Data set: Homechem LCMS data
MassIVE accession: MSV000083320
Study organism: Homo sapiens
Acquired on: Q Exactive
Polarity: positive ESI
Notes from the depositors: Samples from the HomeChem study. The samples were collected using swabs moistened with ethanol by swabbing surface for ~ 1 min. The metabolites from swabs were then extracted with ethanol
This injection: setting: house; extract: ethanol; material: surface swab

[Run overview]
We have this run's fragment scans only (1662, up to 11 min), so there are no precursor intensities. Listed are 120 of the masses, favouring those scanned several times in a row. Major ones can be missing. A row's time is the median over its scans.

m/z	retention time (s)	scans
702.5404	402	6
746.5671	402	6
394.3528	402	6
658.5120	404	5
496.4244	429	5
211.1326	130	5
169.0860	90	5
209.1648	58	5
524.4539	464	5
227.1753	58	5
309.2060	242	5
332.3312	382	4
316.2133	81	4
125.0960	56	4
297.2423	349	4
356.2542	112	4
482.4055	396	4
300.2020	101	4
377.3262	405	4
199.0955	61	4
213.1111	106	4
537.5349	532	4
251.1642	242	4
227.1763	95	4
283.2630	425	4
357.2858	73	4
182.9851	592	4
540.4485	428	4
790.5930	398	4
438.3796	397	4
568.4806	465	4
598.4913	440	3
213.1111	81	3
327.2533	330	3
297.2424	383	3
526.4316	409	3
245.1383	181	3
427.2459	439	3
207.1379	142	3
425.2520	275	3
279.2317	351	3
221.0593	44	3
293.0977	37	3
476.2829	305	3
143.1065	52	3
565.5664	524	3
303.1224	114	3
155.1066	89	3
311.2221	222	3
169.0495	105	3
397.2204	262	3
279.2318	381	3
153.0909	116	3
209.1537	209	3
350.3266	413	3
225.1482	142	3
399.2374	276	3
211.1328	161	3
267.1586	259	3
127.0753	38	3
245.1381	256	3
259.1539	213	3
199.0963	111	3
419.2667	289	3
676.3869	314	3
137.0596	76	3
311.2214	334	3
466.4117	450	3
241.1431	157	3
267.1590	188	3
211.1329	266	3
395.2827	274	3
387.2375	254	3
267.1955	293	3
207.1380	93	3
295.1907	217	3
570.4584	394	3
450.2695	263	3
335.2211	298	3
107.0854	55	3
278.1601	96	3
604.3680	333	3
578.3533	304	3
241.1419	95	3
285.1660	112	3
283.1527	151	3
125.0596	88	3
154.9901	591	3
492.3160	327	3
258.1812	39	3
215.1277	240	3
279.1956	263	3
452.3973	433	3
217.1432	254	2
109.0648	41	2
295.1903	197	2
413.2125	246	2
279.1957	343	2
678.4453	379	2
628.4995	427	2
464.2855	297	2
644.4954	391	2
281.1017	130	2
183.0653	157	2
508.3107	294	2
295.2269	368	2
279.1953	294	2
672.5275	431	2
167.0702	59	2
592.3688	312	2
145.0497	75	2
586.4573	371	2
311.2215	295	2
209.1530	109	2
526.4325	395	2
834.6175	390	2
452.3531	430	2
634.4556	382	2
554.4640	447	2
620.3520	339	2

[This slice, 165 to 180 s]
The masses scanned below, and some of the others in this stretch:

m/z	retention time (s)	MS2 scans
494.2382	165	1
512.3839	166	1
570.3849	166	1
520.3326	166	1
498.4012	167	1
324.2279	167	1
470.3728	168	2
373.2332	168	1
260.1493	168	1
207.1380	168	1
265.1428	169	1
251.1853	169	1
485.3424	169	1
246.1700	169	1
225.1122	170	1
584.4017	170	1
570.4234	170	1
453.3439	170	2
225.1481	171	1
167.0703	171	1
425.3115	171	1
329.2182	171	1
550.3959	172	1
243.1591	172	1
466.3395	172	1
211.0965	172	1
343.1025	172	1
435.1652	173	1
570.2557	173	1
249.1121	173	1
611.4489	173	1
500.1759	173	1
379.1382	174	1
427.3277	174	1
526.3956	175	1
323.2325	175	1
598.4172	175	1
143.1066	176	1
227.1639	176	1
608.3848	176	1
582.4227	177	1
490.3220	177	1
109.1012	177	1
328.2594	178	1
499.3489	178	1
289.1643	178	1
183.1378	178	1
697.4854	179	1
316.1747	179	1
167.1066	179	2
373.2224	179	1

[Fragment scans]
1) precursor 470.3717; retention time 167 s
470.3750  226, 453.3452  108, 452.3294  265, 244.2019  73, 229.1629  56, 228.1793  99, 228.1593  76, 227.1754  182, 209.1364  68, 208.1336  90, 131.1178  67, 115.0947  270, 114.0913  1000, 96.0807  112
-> C24H48N5O4+; most likely C24H47N5O4 as [M+H]+. No structure assigned. Estimated probability 0.90.
Peak formulas, by exact mass:
  96.0807 C6H10N+
  114.0913 C6H12NO+
  131.1178 C6H15N2O+
  208.1336 C12H18NO2+
  227.1754 C12H23N2O2+
  228.1593 C12H22NO3+
  244.2019 C12H26N3O2+
  453.3452 C24H45N4O4+ (loss of NH3)
  470.3750 C24H48N5O4+ precursor
Ranked candidates:
  NCCCCCC(=O)NCCCCCC(=O)NCCCCCC(=O)NCCCCCC(N)=O as [M+H]+ (in silico): 0.18
  O=C1CCCCCNC(=O)CCCCCNC(=O)CCCCCNC(=O)CCCCCN1 as [M+NH4]+: 0.05
  something else: 0.77

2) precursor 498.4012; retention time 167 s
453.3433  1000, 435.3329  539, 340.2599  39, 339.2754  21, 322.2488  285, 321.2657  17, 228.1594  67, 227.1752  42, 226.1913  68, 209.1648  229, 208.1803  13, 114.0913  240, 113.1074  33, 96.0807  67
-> Mass differences fit C2H7N to 453.3433. Low-mass fragments fit 114.0913 C6H12NO+, 96.0807 C6H10N+.

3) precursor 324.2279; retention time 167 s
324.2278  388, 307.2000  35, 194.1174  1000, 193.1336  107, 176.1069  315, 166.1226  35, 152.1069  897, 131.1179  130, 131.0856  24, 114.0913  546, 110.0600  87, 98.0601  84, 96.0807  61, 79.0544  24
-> C17H30N3O3+; most likely C17H29N3O3 as [M+H]+. No structure assigned. Estimated probability 0.86.
Peak formulas, by exact mass:
  96.0807 C6H10N+
  98.0601 C5H8NO+
  110.0600 C6H8NO+
  114.0913 C6H12NO+
  131.1179 C6H15N2O+ (loss of C11H15NO2)
  152.1069 C9H14NO+ (loss of C8H16N2O2)
  176.1069 C11H14NO+ (loss of C6H16N2O2)
  193.1336 C11H17N2O+ (loss of C6H13NO2)
  194.1174 C11H16NO2+ (loss of C6H14N2O)
  324.2278 C17H30N3O3+ precursor

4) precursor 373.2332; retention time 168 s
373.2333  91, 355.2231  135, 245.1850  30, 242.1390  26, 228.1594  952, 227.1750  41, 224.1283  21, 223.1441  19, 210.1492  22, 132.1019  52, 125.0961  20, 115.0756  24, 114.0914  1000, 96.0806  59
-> C18H33N2O6+; most likely C18H32N2O6 as [M+H]+. No structure assigned. Estimated probability 1.00.
Peak formulas, by exact mass:
  96.0806 C6H10N+
  114.0914 C6H12NO+
  132.1019 C6H14NO2+
  227.1750 C12H23N2O2+ (loss of C6H10O4)
  228.1594 C12H22NO3+ (loss of C6H11NO3)
  355.2231 C18H31N2O5+ (loss of H2O)
  373.2333 C18H33N2O6+ precursor
Ranked candidates for C18H32N2O6 [M+H]+:
  O=C(O)CCCCCNC(=O)CCCCCNC(=O)CCCCC(=O)O (in silico): 0.16
  O=C(O)CCCCCNC(=O)CCCCC(=O)NCCCCCC(=O)O: 0.05
  something else: 0.79

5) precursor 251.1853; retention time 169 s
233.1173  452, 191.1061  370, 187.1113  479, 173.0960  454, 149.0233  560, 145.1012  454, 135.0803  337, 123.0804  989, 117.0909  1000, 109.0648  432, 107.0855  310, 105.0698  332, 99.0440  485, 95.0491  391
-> C12H27O5+; most likely C12H26O5 as [M+H]+. No structure assigned. A better scan would help confirm this. Estimated probability 0.92.
Peak formulas, by exact mass:
  95.0491 C6H7O+
  99.0440 C5H7O2+
  105.0698 C8H9+
  107.0855 C8H11+
  109.0648 C7H9O+
  117.0909 C6H13O2+ (loss of C6H14O3)
  123.0804 C8H11O+
  135.0803 C9H11O+
Ranked candidates for C12H26O5 [M+H]+:
  2,2'-(Oxydimethanediyl)bis(2-ethylpropane-1,3-diol), CCC(CO)(CO)COCC(CC)(CO)CO: 0.06
  CCC(CO)(COCC(C)O)COCC(C)O (in silico): 0.05
  something else: 0.89

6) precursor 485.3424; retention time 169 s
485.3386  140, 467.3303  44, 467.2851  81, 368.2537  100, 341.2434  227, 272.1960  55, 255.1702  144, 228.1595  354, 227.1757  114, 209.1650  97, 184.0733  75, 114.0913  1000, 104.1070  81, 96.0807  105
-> Low-mass fragments fit 114.0913 C6H12NO+, 104.1070 C5H14NO+, 96.0807 C6H10N+.

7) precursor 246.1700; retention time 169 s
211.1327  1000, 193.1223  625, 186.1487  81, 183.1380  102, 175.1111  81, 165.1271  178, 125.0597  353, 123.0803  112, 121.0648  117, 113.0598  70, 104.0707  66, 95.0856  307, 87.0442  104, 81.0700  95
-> C12H24NO4+; most likely C12H20O4 as [M+NH4]+. No structure assigned. Estimated probability 0.97.
Peak formulas, by exact mass:
  81.0700 C6H9+ (loss of C6H15NO4)
  87.0442 C4H7O2+ (loss of C8H17NO2)
  95.0856 C7H11+ (loss of C5H13NO4)
  113.0598 C6H9O2+ (loss of C6H15NO2)
  121.0648 C8H9O+
  123.0803 C8H11O+
  125.0597 C7H9O2+
  165.1271 C11H17O+
  175.1111 C12H15O+
  183.1380 C11H19O2+ (loss of CH5NO2)
  186.1487 C10H20NO2+ (loss of C2H4O2)
  193.1223 C12H17O2+ (loss of 2 H2O + NH3)
  211.1327 C12H19O3+ (loss of H2O + NH3)

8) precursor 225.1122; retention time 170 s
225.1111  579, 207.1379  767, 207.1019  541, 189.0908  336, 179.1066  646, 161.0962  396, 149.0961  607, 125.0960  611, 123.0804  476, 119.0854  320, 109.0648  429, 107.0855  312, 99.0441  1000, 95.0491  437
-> Ion formula C12H17O4+; adduct and structure open. A better scan would help confirm this. Estimated probability 0.97.
Peak formulas, by exact mass:
  95.0491 C6H7O+ (loss of C6H10O3)
  99.0441 C5H7O2+ (loss of C7H10O2)
  107.0855 C8H11+ (loss of C4H6O4)
  109.0648 C7H9O+ (loss of C5H8O3)
  119.0854 C9H11+ (loss of C3H6O4)
  123.0804 C8H11O+ (loss of C4H6O3)
  149.0961 C10H13O+ (loss of C2H4O3)
  161.0962 C11H13O+ (loss of CH2O2 + H2O)
  179.1066 C11H15O2+ (loss of CH2O2)
  189.0908 C12H13O2+ (loss of 2 H2O)
  207.1019 C12H15O3+ (loss of H2O)
  225.1111 C12H17O4+ precursor

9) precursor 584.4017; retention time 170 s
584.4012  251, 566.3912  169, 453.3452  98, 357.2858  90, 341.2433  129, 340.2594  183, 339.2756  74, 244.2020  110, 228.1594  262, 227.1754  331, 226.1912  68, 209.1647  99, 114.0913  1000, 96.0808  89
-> C29H54N5O7+; most likely C29H53N5O7 as [M+H]+. No structure assigned. Estimated probability 0.88.
Peak formulas, by exact mass:
  96.0808 C6H10N+
  114.0913 C6H12NO+
  209.1647 C12H21N2O+
  226.1912 C12H24N3O+
  227.1754 C12H23N2O2+
  228.1594 C12H22NO3+
  244.2020 C12H26N3O2+
  339.2756 C18H35N4O2+
  340.2594 C18H34N3O3+
  341.2433 C18H33N2O4+
  357.2858 C18H37N4O3+
  566.3912 C29H52N5O6+ (loss of H2O)
  584.4012 C29H54N5O7+ precursor
Ranked candidates for C29H53N5O7 [M+H]+:
  NC(=O)CCCCCNC(=O)CCCCCNC(=O)CCCCCNC(=O)CCCCCNC(=O)CCCC(=O)O (in silico): 0.19
  something else: 0.81

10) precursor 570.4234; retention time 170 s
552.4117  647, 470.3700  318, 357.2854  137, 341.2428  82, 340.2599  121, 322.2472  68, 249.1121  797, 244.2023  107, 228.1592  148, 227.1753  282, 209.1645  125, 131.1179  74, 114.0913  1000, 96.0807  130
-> Mass differences fit H2O to 552.4117. Tentative formulas, best first: C29H56N5O6+, score 0.56. If right, neutral C29H55N5O6, [M+H]+. If C29H56N5O6+: assigned ions: 552.4117 C29H54N5O5+, 470.3700 C24H48N5O4+, 357.2854 C18H37N4O3+, 341.2428 C18H33N2O4+, 340.2599 C18H34N3O3+, 249.1121 C14H17O4+, 244.2023 C12H26N3O2+, 228.1592 C12H22NO3+, 227.1753 C12H23N2O2+, 209.1645 C12H21N2O+, 131.1179 C6H15N2O+, 114.0913 C6H12NO+, 96.0807 C6H10N+.

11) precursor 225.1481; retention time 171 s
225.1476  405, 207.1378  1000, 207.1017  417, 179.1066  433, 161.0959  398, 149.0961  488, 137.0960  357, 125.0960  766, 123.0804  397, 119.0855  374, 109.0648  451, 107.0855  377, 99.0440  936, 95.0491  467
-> Ion formula C13H21O3+; adduct and structure open. Estimated probability 1.00.
Peak formulas, by exact mass:
  95.0491 C6H7O+ (loss of C7H14O2)
  99.0440 C5H7O2+ (loss of C8H14O)
  107.0855 C8H11+ (loss of C5H10O3)
  109.0648 C7H9O+ (loss of C6H12O2)
  119.0855 C9H11+ (loss of C4H10O3)
  123.0804 C8H11O+ (loss of C5H10O2)
  137.0960 C9H13O+ (loss of C4H8O2)
  149.0961 C10H13O+ (loss of C3H8O2)
  161.0959 C11H13O+
  179.1066 C11H15O2+ (loss of C2H6O)
  207.1378 C13H19O2+ (loss of H2O)
  225.1476 C13H21O3+ precursor

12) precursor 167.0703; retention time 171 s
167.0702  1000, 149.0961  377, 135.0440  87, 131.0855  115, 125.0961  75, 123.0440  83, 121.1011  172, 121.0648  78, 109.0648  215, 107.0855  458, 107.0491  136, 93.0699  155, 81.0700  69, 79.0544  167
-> C9H11O3+; most likely C9H10O3 as [M+H]+. No structure assigned. Estimated probability 0.84.
Peak formulas, by exact mass:
  79.0544 C6H7+ (loss of C3H4O3)
  81.0700 C6H9+ (loss of C3H2O3)
  93.0699 C7H9+ (loss of C2H2O3)
  107.0491 C7H7O+ (loss of C2H4O2)
  109.0648 C7H9O+ (loss of C2H2O2)
  121.0648 C8H9O+ (loss of CH2O2)
  123.0440 C7H7O2+ (loss of C2H4O)
  135.0440 C8H7O2+ (loss of CH4O)
  167.0702 C9H11O3+ precursor

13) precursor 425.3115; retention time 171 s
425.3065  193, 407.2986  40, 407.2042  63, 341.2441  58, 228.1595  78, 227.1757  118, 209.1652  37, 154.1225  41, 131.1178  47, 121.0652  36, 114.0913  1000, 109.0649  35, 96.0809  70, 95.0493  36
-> C22H41N4O4+; most likely C22H40N4O4 as [M+H]+. No structure assigned. Estimated probability 0.73.
Peak formulas, by exact mass:
  96.0809 C6H10N+
  114.0913 C6H12NO+
  131.1178 C6H15N2O+
  154.1225 C9H16NO+
  227.1757 C12H23N2O2+ (loss of C10H18N2O2)
  228.1595 C12H22NO3+ (loss of C10H19N3O)
  341.2441 C18H33N2O4+ (loss of C4H8N2)
Ranked candidates for C22H40N4O4 [M+H]+:
  O=C1CCCCCNC(=O)CCCCCNC(=O)CCCNC(=O)CCCCCN1 (in silico): 0.08
  CC1CC(=O)NCCCCCC(=O)NCCCCCC(=O)NCCCCCC(=O)N1 (in silico): 0.03
  something else: 0.89

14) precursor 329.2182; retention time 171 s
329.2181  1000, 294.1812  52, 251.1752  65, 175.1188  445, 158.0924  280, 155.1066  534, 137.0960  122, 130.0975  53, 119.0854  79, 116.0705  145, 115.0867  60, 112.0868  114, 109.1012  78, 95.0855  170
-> C15H29N4O4+; most likely C15H28N4O4 as [M+H]+. No structure assigned. Estimated probability 0.97. Likely class: Carboxylic acids and derivatives.
Peak formulas, by exact mass:
  95.0855 C7H11+
  109.1012 C8H13+
  112.0868 C5H10N3+
  115.0867 C5H11N2O+
  116.0705 C5H10NO2+
  119.0854 C9H11+
  130.0975 C5H12N3O+ (loss of C10H17NO3)
  137.0960 C9H13O+ (loss of C6H16N4O3)
  155.1066 C9H15O2+ (loss of C6H14N4O2)
  158.0924 C6H12N3O2+ (loss of C9H17NO2)
  175.1188 C6H15N4O2+ (loss of C9H14O2)
  251.1752 C14H23N2O2+ (loss of CH6N2O2)
  294.1812 C15H24N3O3+ (loss of H2O + NH3)
  329.2181 C15H29N4O4+ precursor

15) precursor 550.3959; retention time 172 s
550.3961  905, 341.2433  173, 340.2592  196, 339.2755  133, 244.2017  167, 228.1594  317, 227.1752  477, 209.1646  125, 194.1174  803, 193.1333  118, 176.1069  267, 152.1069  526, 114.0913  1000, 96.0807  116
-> C29H52N5O5+; most likely C29H51N5O5 as [M+H]+. No structure assigned. Estimated probability 0.82.
Peak formulas, by exact mass:
  96.0807 C6H10N+
  114.0913 C6H12NO+
  152.1069 C9H14NO+
  176.1069 C11H14NO+
  193.1333 C11H17N2O+
  194.1174 C11H16NO2+
  209.1646 C12H21N2O+
  227.1752 C12H23N2O2+
  228.1594 C12H22NO3+
  244.2017 C12H26N3O2+
  339.2755 C18H35N4O2+
  340.2592 C18H34N3O3+
  341.2433 C18H33N2O4+
  550.3961 C29H52N5O5+ precursor

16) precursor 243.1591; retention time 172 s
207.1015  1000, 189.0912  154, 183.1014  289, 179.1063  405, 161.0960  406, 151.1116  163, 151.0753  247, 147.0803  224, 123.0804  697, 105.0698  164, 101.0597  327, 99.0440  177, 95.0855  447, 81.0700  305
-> C13H23O4+; most likely C13H22O4 as [M+H]+. No structure assigned. Estimated probability 0.86.
Peak formulas, by exact mass:
  81.0700 C6H9+ (loss of C7H14O4)
  95.0855 C7H11+ (loss of C6H12O4)
  99.0440 C5H7O2+ (loss of C8H16O2)
  101.0597 C5H9O2+ (loss of C8H14O2)
  105.0698 C8H9+
  123.0804 C8H11O+ (loss of C5H12O3)
  147.0803 C10H11O+
  151.1116 C10H15O+ (loss of C3H8O3)
  161.0960 C11H13O+
  179.1063 C11H15O2+
  183.1014 C10H15O3+ (loss of C3H8O)

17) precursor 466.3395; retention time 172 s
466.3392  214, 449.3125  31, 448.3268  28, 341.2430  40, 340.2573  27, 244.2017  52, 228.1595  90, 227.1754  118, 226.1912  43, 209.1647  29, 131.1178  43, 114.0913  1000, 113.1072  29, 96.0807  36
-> Tentative composition C24H44N5O4+. This ion alone may not settle the call. Estimated probability 0.73.
Peak formulas, by exact mass:
  114.0913 C6H12NO+
  131.1178 C6H15N2O+
  226.1912 C12H24N3O+
  227.1754 C12H23N2O2+
  228.1595 C12H22NO3+
  244.2017 C12H26N3O2+
  466.3392 C24H44N5O4+ precursor

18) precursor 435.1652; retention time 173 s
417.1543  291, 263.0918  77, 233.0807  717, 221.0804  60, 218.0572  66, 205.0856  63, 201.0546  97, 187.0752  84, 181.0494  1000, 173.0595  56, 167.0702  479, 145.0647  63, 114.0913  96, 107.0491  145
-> C22H27O9+; most likely C22H26O9 as [M+H]+. No structure assigned. Estimated probability 0.98.
Peak formulas, by exact mass:
  107.0491 C7H7O+
  145.0647 C10H9O+
  167.0702 C9H11O3+
  173.0595 C11H9O2+
  181.0494 C9H9O4+
  187.0752 C12H11O2+
  201.0546 C12H9O3+
  205.0856 C12H13O3+
  221.0804 C12H13O4+
  233.0807 C13H13O4+
  263.0918 C14H15O5+ (loss of C8H12O4)
  417.1543 C22H25O8+ (loss of H2O)
Ranked candidates for C22H26O9 [M+H]+:
  Ciwujiatone, COc1cc(C(=O)C2COC(c3cc(OC)c(O)c(OC)c3)C2CO)cc(OC)c1O: 0.45
  COc1cc(C2OCC3C2COC3(O)c2cc(OC)c(O)c(OC)c2)cc(OC)c1O (in silico): 0.03
  something else: 0.52

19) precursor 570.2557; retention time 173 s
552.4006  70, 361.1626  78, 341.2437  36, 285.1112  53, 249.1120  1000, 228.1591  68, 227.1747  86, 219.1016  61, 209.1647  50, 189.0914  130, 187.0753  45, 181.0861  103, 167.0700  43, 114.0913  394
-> Ion formula C27H40NO12+; adduct and structure open. Estimated probability 1.00.
Peak formulas, by exact mass:
  167.0700 C9H11O3+
  181.0861 C10H13O3+
  187.0753 C12H11O2+
  189.0914 C12H13O2+
  219.1016 C13H15O3+
  228.1591 C12H22NO3+
  249.1120 C14H17O4+
  285.1112 C17H17O4+

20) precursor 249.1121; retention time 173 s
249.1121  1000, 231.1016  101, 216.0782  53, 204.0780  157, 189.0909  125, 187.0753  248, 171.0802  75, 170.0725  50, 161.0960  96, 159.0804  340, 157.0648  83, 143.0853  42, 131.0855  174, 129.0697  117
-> Ion formula C14H17O4+; adduct and structure open. Estimated probability 1.00.
Peak formulas, by exact mass:
  129.0697 C10H9+ (loss of C4H8O4)
  131.0855 C10H11+ (loss of C4H6O4)
  143.0853 C11H11+ (loss of C3H6O4)
  157.0648 C11H9O+ (loss of C3H8O3)
  159.0804 C11H11O+ (loss of C3H6O3)
  161.0960 C11H13O+ (loss of C3H4O3)
  170.0725 C12H10O+•
  171.0802 C12H11O+ (loss of C2H6O3)
  187.0753 C12H11O2+ (loss of C2H6O2)
  189.0909 C12H13O2+ (loss of C2H4O2)
  204.0780 C12H12O3+•
  216.0782 C13H12O3+•
  231.1016 C14H15O3+ (loss of H2O)
  249.1121 C14H17O4+ precursor

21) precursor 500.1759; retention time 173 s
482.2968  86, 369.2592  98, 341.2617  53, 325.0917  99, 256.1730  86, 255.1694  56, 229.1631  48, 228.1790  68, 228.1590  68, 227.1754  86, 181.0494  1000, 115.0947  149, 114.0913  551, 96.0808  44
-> Ion formula C22H30NO12+; adduct and structure open. Estimated probability 0.99.
Peak formulas, by exact mass:
  181.0494 C9H9O4+
  228.1590 C12H22NO3+
  325.0917 C15H17O8+ (loss of C7H13NO4)

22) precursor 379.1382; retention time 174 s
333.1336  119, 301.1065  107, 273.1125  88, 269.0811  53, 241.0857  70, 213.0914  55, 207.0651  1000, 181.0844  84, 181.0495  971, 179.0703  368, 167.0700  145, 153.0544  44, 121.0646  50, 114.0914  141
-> Ion formula C19H23O8+; adduct and structure open. Estimated probability 1.00.
Peak formulas, by exact mass:
  121.0646 C8H9O+
  153.0544 C8H9O3+
  167.0700 C9H11O3+
  179.0703 C10H11O3+
  181.0495 C9H9O4+ (loss of C10H14O4)
  207.0651 C11H11O4+ (loss of C8H12O4)
  213.0914 C14H13O2+ (loss of C5H10O6)
  241.0857 C15H13O3+ (loss of C4H10O5)
  269.0811 C16H13O4+
  273.1125 C16H17O4+ (loss of C3H6O4)
  301.1065 C17H17O5+ (loss of C2H6O3)
  333.1336 C18H21O6+ (loss of CH2O2)

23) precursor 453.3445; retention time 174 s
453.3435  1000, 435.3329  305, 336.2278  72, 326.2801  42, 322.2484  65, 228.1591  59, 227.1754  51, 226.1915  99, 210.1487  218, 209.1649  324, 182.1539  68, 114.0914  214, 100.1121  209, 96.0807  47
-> Ion formula C24H45N4O4+; adduct and structure open. Estimated probability 1.00.
Peak formulas, by exact mass:
  96.0807 C6H10N+
  100.1121 C6H14N+
  114.0914 C6H12NO+
  182.1539 C11H20NO+
  209.1649 C12H21N2O+
  210.1487 C12H20NO2+
  226.1915 C12H24N3O+
  227.1754 C12H23N2O2+
  228.1591 C12H22NO3+
  322.2484 C18H32N3O2+ (loss of C6H13NO2)
  326.2801 C18H36N3O2+ (loss of C6H9NO2)
  336.2278 C18H30N3O3+ (loss of C6H15NO)
  435.3329 C24H43N4O3+ (loss of H2O)
  453.3435 C24H45N4O4+ precursor

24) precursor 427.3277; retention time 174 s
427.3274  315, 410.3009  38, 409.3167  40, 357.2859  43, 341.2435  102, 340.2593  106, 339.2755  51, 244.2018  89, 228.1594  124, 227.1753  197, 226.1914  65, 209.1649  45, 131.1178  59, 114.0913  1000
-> C22H43N4O4+; most likely C22H42N4O4 as [M+H]+. No structure assigned. Estimated probability 0.82.
Peak formulas, by exact mass:
  114.0913 C6H12NO+
  131.1178 C6H15N2O+
  209.1649 C12H21N2O+
  226.1914 C12H24N3O+
  227.1753 C12H23N2O2+
  228.1594 C12H22NO3+ (loss of C10H21N3O)
  244.2018 C12H26N3O2+ (loss of C10H17NO2)
  339.2755 C18H35N4O2+ (loss of C4H8O2)
  340.2593 C18H34N3O3+ (loss of C4H9NO)
  341.2435 C18H33N2O4+ (loss of C4H10N2)
  357.2859 C18H37N4O3+ (loss of C4H6O)
  427.3274 C22H43N4O4+ precursor
Ranked candidates for C22H42N4O4 [M+H]+:
  CCCC(=O)NCCCCCC(=O)NCCCCCC(=O)NCCCCCC(N)=O (in silico): 0.16
  something else: 0.84

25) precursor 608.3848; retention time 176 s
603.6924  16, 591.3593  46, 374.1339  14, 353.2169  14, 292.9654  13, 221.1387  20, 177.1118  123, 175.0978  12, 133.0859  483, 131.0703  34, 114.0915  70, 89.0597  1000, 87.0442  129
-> Ion formula C26H58NO14+; adduct and structure open. Estimated probability 0.99. Likely class: Organooxygen compounds.
Peak formulas, by exact mass:
  87.0442 C4H7O2+
  89.0597 C4H9O2+
  133.0859 C6H13O3+
  177.1118 C8H17O4+
  591.3593 C26H55O14+ (loss of NH3)

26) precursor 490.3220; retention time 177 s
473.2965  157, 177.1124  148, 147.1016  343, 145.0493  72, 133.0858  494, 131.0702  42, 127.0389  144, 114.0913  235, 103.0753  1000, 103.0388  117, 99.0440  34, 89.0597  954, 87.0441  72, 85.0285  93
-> Ion formula C21H48NO11+; adduct and structure open. Estimated probability 1.00.
Peak formulas, by exact mass:
  85.0285 C4H5O2+
  87.0441 C4H7O2+
  89.0597 C4H9O2+
  103.0388 C4H7O3+
  103.0753 C5H11O2+
  127.0389 C6H7O3+
  131.0702 C6H11O3+
  133.0858 C6H13O3+
  145.0493 C6H9O4+
  147.1016 C7H15O3+
  177.1124 C8H17O4+
  473.2965 C21H45O11+ (loss of NH3)

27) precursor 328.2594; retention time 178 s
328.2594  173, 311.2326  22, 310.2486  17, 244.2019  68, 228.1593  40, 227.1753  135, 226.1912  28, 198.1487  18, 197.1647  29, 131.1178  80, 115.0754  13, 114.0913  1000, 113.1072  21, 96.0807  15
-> C17H34N3O3+; most likely C17H33N3O3 as [M+H]+. No structure assigned. Estimated probability 0.93. Likely class: Fatty Acyls.
Peak formulas, by exact mass:
  114.0913 C6H12NO+
  131.1178 C6H15N2O+ (loss of C11H19NO2)
  227.1753 C12H23N2O2+ (loss of C5H11NO)
  228.1593 C12H22NO3+ (loss of C5H12N2)
  244.2019 C12H26N3O2+ (loss of C5H8O)
  328.2594 C17H34N3O3+ precursor
Ranked candidates for C17H33N3O3 [M+H]+:
  CCCCC(=O)NCCCCCC(=O)NCCCCCC(N)=O (in silico): 0.15
  something else: 0.85

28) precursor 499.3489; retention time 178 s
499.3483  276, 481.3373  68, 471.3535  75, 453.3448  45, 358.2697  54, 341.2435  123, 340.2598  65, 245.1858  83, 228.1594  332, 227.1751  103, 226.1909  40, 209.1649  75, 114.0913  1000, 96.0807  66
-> C25H47N4O6+; most likely C25H46N4O6 as [M+H]+. No structure assigned. Estimated probability 0.95.
Peak formulas, by exact mass:
  96.0807 C6H10N+
  114.0913 C6H12NO+
  209.1649 C12H21N2O+
  227.1751 C12H23N2O2+
  228.1594 C12H22NO3+
  245.1858 C12H25N2O3+
  340.2598 C18H34N3O3+ (loss of C7H13NO3)
  341.2435 C18H33N2O4+ (loss of C7H14N2O2)
  358.2697 C18H36N3O4+ (loss of C7H11NO2)
  453.3448 C24H45N4O4+ (loss of CH2O2)
  471.3535 C24H47N4O5+ (loss of CO)
  481.3373 C25H45N4O5+ (loss of H2O)
  499.3483 C25H47N4O6+ precursor
Ranked candidates for C25H46N4O6 [M+H]+:
  COC(=O)CCCCC(=O)NCCCCCC(=O)NCCCCCC(=O)NCCCCCC(N)=O (in silico): 0.14
  something else: 0.86

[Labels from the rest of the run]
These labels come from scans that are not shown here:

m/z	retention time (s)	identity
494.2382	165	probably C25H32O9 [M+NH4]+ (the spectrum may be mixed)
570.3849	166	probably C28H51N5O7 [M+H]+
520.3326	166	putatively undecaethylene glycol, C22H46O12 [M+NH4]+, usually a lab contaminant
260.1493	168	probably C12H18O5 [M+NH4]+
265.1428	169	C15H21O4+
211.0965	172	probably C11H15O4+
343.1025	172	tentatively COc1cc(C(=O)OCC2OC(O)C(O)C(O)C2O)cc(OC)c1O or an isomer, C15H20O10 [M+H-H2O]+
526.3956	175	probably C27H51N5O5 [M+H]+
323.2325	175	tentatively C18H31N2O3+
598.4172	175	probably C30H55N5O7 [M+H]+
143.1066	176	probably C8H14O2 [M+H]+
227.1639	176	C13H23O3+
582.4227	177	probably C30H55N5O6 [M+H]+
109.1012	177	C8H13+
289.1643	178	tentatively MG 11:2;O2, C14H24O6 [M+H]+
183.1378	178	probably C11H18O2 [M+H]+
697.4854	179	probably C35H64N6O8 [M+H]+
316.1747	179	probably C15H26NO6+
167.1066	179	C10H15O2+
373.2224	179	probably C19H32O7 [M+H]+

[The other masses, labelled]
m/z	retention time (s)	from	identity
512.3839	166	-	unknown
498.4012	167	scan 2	unknown
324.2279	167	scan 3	probably C17H29N3O3 [M+H]+
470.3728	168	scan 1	probably C24H47N5O4 [M+H]+
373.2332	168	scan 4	probably C18H32N2O6 [M+H]+
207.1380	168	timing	probably [M+H-2H2O]+ of the molecule that gives 243.1591 (C13H22O4)
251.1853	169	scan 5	probably C12H26O5 [M+H]+
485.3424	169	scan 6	unknown
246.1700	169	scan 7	probably C12H20O4 [M+NH4]+
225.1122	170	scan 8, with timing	probably [M+H-H2O]+ of the molecule that gives 260.1493 (C12H18O5)
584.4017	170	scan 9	probably C29H53N5O7 [M+H]+
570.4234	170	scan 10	unknown
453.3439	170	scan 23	C24H45N4O4+
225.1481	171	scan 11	C13H21O3+
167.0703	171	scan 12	probably C9H10O3 [M+H]+
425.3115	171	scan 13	probably C22H40N4O4 [M+H]+
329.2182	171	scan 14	probably C15H28N4O4 [M+H]+
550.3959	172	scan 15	probably C29H51N5O5 [M+H]+
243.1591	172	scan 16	probably C13H22O4 [M+H]+
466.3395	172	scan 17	tentatively C24H44N5O4+
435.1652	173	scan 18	probably C22H26O9 [M+H]+
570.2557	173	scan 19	C27H40NO12+
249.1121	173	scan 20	C14H17O4+
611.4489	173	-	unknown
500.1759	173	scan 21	C22H30NO12+
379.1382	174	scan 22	C19H23O8+
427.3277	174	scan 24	probably C22H42N4O4 [M+H]+
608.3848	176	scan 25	C26H58NO14+
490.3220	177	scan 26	C21H48NO11+
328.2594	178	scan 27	probably C17H33N3O3 [M+H]+
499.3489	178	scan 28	probably C25H46N4O6 [M+H]+

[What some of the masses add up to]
- At 168 s, 2 masses probably come from one molecule, C12H18O5: 260.1493 [M+NH4]+ and 225.1122 [M+H-H2O]+.
- At 172 s, 2 masses probably come from one molecule, C13H22O4: 243.1591 [M+H]+ and 207.1380 [M+H-2H2O]+.